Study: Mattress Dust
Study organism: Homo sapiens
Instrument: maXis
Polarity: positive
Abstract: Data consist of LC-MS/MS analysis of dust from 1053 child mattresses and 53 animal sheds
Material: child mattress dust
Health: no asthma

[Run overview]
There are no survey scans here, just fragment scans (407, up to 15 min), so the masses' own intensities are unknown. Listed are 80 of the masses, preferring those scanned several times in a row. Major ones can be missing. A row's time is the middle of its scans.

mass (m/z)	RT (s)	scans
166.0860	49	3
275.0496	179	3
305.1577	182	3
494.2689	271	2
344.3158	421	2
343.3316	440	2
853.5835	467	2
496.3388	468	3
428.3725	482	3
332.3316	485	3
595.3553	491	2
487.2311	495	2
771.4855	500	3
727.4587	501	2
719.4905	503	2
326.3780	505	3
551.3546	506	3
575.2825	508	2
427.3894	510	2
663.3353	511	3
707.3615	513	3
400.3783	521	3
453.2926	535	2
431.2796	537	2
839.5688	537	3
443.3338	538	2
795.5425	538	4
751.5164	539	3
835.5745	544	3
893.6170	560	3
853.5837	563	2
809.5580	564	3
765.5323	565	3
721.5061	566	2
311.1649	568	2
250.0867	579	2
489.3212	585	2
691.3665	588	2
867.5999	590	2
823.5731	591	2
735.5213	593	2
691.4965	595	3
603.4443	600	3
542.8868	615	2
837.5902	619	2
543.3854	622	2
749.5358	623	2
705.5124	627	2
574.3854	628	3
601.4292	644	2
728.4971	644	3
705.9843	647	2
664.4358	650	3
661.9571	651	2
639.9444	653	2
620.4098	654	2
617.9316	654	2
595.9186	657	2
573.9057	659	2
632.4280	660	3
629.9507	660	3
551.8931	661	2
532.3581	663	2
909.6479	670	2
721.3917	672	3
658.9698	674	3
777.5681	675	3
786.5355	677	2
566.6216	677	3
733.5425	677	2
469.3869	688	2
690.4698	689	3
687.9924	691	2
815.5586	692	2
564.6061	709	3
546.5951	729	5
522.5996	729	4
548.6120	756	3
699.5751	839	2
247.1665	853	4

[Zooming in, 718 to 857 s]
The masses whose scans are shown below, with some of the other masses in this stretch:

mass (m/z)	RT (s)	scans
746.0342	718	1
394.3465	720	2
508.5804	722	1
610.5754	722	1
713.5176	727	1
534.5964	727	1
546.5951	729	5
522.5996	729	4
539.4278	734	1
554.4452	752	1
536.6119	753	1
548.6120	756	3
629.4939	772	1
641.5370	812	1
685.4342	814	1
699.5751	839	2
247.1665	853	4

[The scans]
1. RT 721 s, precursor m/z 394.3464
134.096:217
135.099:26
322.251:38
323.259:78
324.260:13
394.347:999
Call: [M+H]+ of C28H43N, probably DODPA, CC(C)(C)CC(C)(C)c1ccc(Nc2ccc(C(C)(C)CC(C)(C)C)cc2)cc1. Estimated probability 0.71. Class: Benzene and substituted derivatives.
Annotated peaks: 134.096: C9H12N+ | 322.251: C23H32N+ from *C(C)(C)c1ccc(Nc2ccc(C(C)(C)CC(C)(C)C)cc2)cc1 | 394.347: precursor
Ranked candidates for C28H43N [M+H]+: DODPA, CC(C)(C)CC(C)(C)c1ccc(Nc2ccc(C(C)(C)CC(C)(C)C)cc2)cc1 71% | CCCCCC(C)(C)c1ccc(Nc2ccc(C(C)(C)CCCCC)cc2)cc1 12% | CCC(C)(C)C(C)(C)c1ccc(Nc2ccc(C(C)(C)C(C)(C)CC)cc2)cc1 4% | other 13%

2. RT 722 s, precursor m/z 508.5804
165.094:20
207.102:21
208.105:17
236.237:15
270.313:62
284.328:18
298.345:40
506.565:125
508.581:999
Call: Ion formula probably C35H74N+.

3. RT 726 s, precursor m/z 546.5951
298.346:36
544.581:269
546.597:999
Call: Ion formula probably C38H76N+. A better scan would help confirm this.

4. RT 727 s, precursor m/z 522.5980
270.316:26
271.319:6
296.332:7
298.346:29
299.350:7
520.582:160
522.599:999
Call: The ion is C36H76N+.

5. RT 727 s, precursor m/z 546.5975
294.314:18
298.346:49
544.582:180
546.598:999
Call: Likely formula C38H76N ([M]+, ion C38H76N+).

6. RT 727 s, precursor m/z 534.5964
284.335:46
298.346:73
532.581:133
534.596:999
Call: Ion formula probably C37H76N+.

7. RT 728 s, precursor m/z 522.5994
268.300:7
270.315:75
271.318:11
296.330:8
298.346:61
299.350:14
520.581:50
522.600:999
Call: The ion is C36H76N+. Estimated probability 0.99. Class: Organonitrogen compounds.
Annotated peaks: 268.300: C18H38N+ | 270.315: C18H40N+ | 296.330: C20H42N+ | 298.346: C20H44N+ | 522.600: precursor

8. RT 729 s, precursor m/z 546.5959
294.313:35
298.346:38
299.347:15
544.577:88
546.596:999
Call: Likely formula C38H76N ([M]+, ion C38H76N+).

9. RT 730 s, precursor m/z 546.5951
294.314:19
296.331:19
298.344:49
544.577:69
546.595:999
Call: Likely formula C38H76N ([M]+, ion C38H76N+). Estimated probability 0.84. Class: Organonitrogen compounds.
Annotated peaks: 294.314: C20H40N+ | 296.331: C20H42N+ | 298.344: C20H44N+ | 546.595: precursor
Ranked candidates for C38H76N [M]+: CCCCCC=CCC=CCCCCCCCC[N+](C)(C)CCCCCCCCCCCCCCCCCC (in silico) 20% | other 80%

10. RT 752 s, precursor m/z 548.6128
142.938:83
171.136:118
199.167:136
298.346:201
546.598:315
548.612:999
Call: Ion formula probably C38H78N+.

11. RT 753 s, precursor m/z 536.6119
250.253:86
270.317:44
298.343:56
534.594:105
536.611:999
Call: The ion is C37H78N+.

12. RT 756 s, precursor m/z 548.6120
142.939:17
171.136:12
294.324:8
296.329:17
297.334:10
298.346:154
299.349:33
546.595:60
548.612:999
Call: Tentatively dimethyl-[(Z)-octadec-9-enyl]-octadecylazanium, CCCCCCCCC=CCCCCCCCC[N+](C)(C)CCCCCCCCCCCCCCCCCC or a related isomer (C38H78N, [M]+). Estimated probability 0.58. Class: Organonitrogen compounds.
Annotated peaks: 296.329: C20H42N+ | 298.346: C20H44N+ | 548.612: precursor

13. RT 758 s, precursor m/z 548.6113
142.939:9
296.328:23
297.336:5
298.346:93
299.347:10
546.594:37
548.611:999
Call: Tentatively dimethyl-[(Z)-octadec-9-enyl]-octadecylazanium, CCCCCCCCC=CCCCCCCCC[N+](C)(C)CCCCCCCCCCCCCCCCCC or a related isomer (C38H78N, [M]+). Estimated probability 0.59. Class: Organonitrogen compounds.
Annotated peaks: 296.328: C20H42N+ | 298.346: C20H44N+ | 548.611: precursor

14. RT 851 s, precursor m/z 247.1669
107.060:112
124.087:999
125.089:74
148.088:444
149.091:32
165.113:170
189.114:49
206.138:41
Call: Ion formula probably C12H19N6+. Estimated probability 0.74.
Annotated peaks: 107.060: C6H7N2+ (C6H12N4 lost) | 124.087: C6H10N3+ (C6H9N3 lost) | 148.088: C8H10N3+ (C4H9N3 lost) | 165.113: C8H13N4+ (C4H6N2 lost) | 189.114: C10H13N4+ (C2H6N2 lost) | 206.138: C10H16N5+ (C2H3N lost)

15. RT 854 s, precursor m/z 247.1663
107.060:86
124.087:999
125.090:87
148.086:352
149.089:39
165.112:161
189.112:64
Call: Ion formula probably C12H19N6+. Estimated probability 0.74.
Annotated peaks: 107.060: C6H7N2+ (C6H12N4 lost) | 124.087: C6H10N3+ (C6H9N3 lost) | 148.086: C8H10N3+ (C4H9N3 lost) | 165.112: C8H13N4+ (C4H6N2 lost) | 189.112: C10H13N4+ (C2H6N2 lost)

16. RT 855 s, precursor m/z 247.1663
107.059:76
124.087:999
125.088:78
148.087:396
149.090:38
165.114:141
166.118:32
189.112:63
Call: Ion formula probably C12H19N6+. Estimated probability 0.74.
Annotated peaks: 107.059: C6H7N2+ (C6H12N4 lost) | 124.087: C6H10N3+ (C6H9N3 lost) | 148.087: C8H10N3+ (C4H9N3 lost) | 165.114: C8H13N4+ (C4H6N2 lost) | 189.112: C10H13N4+ (C2H6N2 lost)

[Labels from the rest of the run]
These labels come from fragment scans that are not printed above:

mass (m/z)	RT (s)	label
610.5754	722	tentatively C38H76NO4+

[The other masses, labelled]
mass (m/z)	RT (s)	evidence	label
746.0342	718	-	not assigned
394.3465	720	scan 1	likely DODPA, C28H43N [M+H]+, usually a lab contaminant
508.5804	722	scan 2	tentatively C35H74N+
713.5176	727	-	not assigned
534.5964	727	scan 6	tentatively C37H76N+
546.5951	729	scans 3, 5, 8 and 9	probably C38H76N [M]+
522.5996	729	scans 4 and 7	probably C36H76N+
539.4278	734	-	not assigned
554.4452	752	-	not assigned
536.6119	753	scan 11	probably C37H78N+
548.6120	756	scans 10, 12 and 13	tentatively dimethyl-[(Z)-octadec-9-enyl]-octadecylazanium or an isomer, C38H78N [M]+
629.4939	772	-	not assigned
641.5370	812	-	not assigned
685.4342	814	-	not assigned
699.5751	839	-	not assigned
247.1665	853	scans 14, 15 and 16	tentatively C12H19N6+